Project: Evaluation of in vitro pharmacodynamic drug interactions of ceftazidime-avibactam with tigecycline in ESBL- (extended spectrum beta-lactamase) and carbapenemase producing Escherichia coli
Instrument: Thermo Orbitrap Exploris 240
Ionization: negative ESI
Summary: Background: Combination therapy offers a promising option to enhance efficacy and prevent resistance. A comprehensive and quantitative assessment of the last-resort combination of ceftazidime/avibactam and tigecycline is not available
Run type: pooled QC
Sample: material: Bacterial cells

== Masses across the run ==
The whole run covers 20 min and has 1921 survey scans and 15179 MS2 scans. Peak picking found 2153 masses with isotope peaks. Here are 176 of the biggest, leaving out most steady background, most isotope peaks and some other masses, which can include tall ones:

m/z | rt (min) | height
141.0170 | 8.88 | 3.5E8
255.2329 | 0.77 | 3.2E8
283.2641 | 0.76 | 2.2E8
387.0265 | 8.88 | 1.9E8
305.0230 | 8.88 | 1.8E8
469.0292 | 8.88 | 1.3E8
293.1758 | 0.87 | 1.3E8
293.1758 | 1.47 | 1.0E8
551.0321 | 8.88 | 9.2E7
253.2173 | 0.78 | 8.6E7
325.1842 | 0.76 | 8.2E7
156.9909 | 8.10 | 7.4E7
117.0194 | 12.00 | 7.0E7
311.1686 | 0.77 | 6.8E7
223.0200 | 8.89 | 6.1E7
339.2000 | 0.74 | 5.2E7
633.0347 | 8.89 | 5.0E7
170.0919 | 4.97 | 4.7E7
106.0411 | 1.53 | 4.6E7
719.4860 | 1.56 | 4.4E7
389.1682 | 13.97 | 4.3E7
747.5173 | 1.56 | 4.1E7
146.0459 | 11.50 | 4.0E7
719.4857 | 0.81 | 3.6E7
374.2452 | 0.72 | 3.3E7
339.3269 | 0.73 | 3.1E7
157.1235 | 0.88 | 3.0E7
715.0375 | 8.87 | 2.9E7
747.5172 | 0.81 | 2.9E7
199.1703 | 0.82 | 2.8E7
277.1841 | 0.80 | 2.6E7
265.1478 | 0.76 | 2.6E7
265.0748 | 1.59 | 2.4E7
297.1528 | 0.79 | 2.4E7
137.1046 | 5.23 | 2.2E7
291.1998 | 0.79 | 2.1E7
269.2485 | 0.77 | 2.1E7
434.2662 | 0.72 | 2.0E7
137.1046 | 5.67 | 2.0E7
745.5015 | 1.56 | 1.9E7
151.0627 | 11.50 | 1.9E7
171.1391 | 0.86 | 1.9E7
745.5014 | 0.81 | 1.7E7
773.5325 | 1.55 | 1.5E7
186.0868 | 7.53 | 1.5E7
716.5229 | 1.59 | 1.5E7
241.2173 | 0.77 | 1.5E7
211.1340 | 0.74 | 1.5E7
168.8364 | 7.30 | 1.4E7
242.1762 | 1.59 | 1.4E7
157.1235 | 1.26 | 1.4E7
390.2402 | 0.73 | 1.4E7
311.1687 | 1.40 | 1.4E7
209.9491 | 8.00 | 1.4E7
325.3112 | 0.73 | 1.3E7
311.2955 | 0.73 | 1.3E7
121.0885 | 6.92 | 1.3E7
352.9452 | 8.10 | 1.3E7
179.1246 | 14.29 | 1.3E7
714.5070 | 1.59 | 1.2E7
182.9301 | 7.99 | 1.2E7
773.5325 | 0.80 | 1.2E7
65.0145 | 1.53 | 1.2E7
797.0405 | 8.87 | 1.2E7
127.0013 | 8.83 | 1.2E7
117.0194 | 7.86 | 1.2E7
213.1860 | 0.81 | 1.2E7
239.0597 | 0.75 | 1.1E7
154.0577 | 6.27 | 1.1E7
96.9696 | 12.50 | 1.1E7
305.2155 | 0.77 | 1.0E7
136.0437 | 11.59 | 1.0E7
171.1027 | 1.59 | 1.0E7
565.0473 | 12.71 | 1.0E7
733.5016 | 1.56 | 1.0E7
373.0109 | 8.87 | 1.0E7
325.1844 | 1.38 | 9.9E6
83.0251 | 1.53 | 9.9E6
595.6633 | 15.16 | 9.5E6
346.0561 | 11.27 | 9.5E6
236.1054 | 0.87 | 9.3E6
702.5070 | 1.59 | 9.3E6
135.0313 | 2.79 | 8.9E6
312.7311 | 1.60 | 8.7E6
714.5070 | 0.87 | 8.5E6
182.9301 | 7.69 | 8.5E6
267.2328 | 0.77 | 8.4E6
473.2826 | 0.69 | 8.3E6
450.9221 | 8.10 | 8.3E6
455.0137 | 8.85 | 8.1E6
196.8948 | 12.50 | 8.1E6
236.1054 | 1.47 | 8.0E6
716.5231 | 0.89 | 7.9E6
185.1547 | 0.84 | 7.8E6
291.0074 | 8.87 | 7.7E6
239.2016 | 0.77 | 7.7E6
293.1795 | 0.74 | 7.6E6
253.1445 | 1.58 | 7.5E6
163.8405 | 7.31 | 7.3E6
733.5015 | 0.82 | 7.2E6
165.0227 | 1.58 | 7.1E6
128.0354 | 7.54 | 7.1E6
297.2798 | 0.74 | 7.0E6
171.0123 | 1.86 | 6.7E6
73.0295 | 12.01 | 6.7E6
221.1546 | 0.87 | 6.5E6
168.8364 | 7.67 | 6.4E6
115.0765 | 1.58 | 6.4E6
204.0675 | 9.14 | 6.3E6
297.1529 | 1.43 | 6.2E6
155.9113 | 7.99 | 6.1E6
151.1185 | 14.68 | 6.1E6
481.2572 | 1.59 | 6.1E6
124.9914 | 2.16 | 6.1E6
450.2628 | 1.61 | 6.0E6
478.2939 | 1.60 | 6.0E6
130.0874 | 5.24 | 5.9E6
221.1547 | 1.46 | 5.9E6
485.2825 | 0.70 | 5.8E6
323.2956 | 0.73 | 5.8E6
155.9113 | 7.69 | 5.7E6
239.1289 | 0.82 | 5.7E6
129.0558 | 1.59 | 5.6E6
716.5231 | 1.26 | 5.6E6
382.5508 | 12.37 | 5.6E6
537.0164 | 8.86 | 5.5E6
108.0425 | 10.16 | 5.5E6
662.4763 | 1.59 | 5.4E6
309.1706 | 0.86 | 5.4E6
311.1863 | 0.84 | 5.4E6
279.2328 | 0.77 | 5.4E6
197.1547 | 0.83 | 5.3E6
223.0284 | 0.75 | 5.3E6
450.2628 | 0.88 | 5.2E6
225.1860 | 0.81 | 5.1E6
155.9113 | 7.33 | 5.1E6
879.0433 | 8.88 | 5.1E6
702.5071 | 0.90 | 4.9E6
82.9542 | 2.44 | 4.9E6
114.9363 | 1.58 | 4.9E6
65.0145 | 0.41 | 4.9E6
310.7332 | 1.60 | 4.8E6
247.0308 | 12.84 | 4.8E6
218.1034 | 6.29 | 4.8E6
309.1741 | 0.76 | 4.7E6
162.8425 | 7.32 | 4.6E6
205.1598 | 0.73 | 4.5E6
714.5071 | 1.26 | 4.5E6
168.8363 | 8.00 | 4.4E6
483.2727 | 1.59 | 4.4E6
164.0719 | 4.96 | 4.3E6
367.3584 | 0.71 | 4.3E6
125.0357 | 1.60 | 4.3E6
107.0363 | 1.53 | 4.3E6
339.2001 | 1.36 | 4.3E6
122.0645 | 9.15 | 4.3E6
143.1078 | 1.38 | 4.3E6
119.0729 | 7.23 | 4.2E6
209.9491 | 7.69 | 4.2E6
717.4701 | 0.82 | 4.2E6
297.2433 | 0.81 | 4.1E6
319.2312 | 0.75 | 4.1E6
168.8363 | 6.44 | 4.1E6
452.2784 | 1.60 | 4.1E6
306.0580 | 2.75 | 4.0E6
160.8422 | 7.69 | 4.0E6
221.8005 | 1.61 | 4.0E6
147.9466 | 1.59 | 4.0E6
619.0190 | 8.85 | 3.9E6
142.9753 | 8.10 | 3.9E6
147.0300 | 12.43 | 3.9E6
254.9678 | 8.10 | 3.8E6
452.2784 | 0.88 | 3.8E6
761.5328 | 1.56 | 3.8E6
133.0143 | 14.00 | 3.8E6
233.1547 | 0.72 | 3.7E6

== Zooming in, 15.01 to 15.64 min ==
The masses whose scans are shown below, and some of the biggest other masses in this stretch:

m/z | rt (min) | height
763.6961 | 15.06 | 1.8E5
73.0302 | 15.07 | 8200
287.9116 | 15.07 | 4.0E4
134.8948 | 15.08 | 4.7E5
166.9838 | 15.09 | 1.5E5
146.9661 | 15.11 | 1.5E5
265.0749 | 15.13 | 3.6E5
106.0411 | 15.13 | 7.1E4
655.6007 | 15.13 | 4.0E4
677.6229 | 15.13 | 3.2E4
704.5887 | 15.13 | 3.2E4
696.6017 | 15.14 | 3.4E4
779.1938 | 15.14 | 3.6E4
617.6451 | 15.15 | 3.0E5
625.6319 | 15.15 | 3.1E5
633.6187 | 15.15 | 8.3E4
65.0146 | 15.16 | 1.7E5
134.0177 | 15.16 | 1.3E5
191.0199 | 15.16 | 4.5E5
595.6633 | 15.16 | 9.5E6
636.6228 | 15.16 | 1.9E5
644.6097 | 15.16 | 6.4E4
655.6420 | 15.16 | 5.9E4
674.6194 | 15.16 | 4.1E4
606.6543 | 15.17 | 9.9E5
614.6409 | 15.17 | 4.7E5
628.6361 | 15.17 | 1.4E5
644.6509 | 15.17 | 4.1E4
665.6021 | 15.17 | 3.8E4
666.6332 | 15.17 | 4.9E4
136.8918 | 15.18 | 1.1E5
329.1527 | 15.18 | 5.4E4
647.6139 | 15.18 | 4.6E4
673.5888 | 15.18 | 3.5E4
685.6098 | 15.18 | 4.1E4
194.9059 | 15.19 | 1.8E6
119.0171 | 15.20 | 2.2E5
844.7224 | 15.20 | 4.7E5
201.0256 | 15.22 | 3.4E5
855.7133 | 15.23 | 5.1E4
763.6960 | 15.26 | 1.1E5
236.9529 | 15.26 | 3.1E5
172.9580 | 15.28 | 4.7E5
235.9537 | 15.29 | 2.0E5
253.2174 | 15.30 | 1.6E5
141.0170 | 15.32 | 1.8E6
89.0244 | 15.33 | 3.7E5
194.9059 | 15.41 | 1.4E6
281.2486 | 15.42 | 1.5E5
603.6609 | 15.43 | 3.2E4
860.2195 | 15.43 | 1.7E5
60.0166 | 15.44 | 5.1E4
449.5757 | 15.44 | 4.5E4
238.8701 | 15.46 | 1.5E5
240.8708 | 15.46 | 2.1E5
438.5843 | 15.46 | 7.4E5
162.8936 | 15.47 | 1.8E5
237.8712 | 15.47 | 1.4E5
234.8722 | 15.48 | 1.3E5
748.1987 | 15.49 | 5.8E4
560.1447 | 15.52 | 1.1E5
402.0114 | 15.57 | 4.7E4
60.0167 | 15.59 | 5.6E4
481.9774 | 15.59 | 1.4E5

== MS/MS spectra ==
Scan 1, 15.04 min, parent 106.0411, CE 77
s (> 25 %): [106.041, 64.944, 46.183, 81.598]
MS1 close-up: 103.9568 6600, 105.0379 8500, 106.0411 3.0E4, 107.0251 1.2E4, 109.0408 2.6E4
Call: The ion is C5H4N3-. A better scan would help confirm this. Much of the strong signal is not assigned to this ion.

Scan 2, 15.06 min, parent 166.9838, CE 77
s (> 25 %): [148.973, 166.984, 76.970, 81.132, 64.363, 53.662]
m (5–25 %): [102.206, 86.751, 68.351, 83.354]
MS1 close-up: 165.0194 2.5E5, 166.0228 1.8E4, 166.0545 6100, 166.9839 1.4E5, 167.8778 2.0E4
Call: Likely inorganic or metal-containing ion.

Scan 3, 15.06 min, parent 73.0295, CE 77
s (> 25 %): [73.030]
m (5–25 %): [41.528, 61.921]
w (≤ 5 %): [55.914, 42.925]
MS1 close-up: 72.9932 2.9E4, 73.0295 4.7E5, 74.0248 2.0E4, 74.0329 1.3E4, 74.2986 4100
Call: The ion is C3H5O2-.

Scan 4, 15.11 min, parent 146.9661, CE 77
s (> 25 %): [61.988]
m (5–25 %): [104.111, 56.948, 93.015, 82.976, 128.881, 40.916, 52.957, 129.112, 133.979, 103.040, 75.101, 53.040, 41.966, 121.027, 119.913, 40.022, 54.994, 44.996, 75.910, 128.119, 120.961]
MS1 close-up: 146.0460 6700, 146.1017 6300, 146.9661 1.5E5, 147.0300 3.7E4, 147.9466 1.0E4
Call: Formula: undetermined. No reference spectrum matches.

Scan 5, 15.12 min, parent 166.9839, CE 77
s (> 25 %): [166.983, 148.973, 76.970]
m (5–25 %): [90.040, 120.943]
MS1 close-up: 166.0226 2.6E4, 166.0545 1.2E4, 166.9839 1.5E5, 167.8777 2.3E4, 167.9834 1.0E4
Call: Likely inorganic or metal-containing ion.

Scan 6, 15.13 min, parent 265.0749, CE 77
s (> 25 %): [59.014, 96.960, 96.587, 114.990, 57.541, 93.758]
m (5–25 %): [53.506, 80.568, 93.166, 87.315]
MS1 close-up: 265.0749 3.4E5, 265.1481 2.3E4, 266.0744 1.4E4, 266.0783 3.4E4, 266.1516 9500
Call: Tentative composition C10H17O6S-. Much of the strong signal is not assigned to this ion.

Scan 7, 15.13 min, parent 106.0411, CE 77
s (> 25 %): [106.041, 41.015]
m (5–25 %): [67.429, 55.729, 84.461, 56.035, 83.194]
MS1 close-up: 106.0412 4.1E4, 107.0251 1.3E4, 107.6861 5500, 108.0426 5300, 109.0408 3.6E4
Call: The ion is C5H4N3-. A better scan would help confirm this.

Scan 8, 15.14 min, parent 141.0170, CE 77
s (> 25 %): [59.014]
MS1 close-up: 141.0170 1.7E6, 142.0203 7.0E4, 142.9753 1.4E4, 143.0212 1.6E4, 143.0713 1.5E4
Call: Probably not a sample metabolite as such: salt cluster ion, C4H6O4Na-. A better scan would help confirm this.

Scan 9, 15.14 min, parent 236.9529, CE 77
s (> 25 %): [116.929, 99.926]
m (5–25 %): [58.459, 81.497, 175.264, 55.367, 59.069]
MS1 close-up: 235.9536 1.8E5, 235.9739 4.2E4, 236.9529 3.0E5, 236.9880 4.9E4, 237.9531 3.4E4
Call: Likely inorganic or metal-containing ion. A better scan would help confirm this.

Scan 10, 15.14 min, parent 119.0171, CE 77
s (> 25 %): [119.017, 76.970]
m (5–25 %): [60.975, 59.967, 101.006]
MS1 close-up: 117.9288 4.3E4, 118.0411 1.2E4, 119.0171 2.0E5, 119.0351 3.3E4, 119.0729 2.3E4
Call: Tentative composition C4H7O2S-. Class: Sulfonyls.
Peak assignments:
119.017 precursor
101.006 C4H5OS-
76.970 CHO2S-
60.975 CHOS-

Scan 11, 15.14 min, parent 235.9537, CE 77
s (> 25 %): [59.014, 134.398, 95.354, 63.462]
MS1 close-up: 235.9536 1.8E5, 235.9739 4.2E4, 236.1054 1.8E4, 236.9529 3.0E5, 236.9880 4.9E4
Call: Likely inorganic or metal-containing ion. A better scan would help confirm this.

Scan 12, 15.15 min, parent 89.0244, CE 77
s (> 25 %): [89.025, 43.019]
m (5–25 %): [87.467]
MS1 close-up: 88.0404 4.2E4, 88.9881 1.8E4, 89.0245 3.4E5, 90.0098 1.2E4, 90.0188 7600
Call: The ion is C3H5O3-. A better scan would help confirm this.
Peak assignments:
89.025 precursor
43.019 C2H3O-

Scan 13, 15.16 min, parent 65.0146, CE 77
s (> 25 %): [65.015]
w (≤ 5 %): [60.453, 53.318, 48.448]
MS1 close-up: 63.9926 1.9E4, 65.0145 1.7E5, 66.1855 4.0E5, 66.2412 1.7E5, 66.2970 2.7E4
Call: Tentative composition C3HN2-. A better scan would help confirm this.

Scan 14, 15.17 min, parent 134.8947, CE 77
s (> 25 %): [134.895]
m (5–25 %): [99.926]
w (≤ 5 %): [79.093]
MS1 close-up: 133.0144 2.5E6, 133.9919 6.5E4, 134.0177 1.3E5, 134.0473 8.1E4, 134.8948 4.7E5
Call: Likely inorganic or metal-containing ion. A better scan would help confirm this.

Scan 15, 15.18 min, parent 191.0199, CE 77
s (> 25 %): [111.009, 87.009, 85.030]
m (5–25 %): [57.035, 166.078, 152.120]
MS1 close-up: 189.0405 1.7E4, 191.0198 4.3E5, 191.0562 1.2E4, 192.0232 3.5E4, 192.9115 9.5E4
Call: Likely Citric acid, O=C(O)CC(O)(CC(=O)O)C(=O)O or a close isomer (C6H8O7, [M-H]-). Class: Carboxylic acids and derivatives.
Peak assignments:
111.009 C5H3O3-
87.009 C3H3O3-
85.030 C4H5O2-
57.035 C3H5O-
Ranked candidates for C6H8O7 [M-H]-:
Citric acid, O=C(O)CC(O)(CC(=O)O)C(=O)O, p=0.46
other, p=0.54

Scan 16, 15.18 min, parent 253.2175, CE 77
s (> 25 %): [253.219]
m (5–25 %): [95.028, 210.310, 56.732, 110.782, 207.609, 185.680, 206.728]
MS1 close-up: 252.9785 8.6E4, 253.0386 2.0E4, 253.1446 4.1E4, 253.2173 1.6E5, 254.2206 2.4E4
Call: The ion is C16H29O2-. A better scan would help confirm this. Much of the strong signal is not assigned to this ion.

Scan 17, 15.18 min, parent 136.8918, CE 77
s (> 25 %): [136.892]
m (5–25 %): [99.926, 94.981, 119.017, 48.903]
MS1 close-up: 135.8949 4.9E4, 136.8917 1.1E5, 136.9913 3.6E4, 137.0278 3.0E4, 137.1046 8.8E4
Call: Likely inorganic or metal-containing ion. The spectrum may be mixed.

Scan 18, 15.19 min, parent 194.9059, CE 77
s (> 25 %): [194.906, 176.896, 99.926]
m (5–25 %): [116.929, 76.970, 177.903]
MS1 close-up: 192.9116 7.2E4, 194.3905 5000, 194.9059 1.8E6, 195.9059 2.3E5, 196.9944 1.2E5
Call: Likely inorganic or metal-containing ion.

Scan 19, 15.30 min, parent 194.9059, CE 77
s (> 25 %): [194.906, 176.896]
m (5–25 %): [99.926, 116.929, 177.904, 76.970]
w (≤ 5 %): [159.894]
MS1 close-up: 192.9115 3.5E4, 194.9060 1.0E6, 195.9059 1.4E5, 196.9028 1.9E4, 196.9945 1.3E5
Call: Likely inorganic or metal-containing ion.

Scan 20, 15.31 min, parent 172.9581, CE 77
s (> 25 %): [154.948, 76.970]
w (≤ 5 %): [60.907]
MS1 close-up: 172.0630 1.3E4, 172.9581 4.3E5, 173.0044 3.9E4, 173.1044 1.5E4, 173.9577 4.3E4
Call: Tentative composition C2H5O5S2-. A better scan would help confirm this.
Peak assignments:
154.948 C2H3O4S2-
76.970 CHO2S-

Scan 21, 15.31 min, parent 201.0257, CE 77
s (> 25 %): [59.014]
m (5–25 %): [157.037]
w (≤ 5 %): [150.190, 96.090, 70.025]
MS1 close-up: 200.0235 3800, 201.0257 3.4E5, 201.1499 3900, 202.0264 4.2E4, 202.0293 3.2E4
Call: Candidate ion formulas, none certain: C5H13O4S2-, score 0.10. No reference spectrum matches.

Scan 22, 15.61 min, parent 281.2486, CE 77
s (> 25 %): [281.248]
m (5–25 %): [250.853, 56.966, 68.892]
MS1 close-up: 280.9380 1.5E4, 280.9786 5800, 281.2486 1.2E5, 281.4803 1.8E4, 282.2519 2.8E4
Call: The ion is C18H33O2-.

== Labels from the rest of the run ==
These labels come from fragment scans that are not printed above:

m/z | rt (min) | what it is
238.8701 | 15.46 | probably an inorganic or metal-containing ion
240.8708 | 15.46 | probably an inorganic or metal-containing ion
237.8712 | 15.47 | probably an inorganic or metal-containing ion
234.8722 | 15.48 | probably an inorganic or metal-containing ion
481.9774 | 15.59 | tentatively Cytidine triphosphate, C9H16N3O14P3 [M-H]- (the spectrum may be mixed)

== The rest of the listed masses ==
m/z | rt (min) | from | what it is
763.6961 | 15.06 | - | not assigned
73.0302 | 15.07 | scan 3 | probably C3H5O2-
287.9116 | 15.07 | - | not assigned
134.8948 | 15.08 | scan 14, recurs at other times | probably an inorganic or metal-containing ion (perhaps background, or a peak's tail)
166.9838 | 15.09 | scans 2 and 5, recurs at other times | probably an inorganic or metal-containing ion (perhaps background, or a peak's tail)
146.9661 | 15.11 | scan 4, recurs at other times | not assigned (perhaps background, or a peak's tail)
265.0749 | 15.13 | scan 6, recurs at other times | tentatively C10H17O6S- (the spectrum may be mixed) (perhaps background, or a peak's tail)
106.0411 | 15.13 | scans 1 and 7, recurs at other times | probably C5H4N3- (the spectrum may be mixed) (perhaps background, or a peak's tail)
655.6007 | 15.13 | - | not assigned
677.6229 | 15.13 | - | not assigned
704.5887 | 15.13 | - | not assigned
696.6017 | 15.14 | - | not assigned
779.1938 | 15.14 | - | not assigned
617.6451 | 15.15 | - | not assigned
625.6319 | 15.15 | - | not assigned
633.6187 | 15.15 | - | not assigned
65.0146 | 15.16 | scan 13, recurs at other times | tentatively C3HN2- (perhaps background, or a peak's tail)
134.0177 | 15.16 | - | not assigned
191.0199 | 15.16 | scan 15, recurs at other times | likely Citric acid or an isomer, C6H8O7 [M-H]- (perhaps background, or a peak's tail)
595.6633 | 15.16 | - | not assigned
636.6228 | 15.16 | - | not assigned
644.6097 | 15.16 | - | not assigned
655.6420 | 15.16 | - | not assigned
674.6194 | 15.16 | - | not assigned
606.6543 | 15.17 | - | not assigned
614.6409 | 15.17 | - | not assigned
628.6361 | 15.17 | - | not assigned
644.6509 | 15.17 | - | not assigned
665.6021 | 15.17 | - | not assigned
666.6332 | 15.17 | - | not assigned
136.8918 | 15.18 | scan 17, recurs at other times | probably an inorganic or metal-containing ion (perhaps background, or a peak's tail)
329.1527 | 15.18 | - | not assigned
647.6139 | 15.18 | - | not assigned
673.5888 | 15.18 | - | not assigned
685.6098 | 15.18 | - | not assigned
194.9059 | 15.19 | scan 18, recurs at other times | probably an inorganic or metal-containing ion (perhaps background, or a peak's tail)
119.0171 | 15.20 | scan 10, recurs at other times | tentatively C4H7O2S- (perhaps background, or a peak's tail)
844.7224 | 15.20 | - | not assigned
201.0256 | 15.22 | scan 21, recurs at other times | not assigned (perhaps background, or a peak's tail)
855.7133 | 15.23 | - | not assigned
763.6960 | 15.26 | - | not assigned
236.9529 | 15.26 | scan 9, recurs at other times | probably an inorganic or metal-containing ion (perhaps background, or a peak's tail)
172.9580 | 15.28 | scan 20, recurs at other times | tentatively C2H5O5S2- (perhaps background, or a peak's tail)
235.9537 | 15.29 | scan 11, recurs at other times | probably an inorganic or metal-containing ion (perhaps background, or a peak's tail)
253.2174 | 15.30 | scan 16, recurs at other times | probably C16H29O2- (the spectrum may be mixed) (perhaps background, or a peak's tail)
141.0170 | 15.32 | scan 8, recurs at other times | probably a salt cluster ion (perhaps background, or a peak's tail)
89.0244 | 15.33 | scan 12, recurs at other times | probably C3H5O3- (perhaps background, or a peak's tail)
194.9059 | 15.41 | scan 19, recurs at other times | probably an inorganic or metal-containing ion (perhaps background, or a peak's tail)
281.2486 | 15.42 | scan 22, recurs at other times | probably C18H33O2- (perhaps background, or a peak's tail)
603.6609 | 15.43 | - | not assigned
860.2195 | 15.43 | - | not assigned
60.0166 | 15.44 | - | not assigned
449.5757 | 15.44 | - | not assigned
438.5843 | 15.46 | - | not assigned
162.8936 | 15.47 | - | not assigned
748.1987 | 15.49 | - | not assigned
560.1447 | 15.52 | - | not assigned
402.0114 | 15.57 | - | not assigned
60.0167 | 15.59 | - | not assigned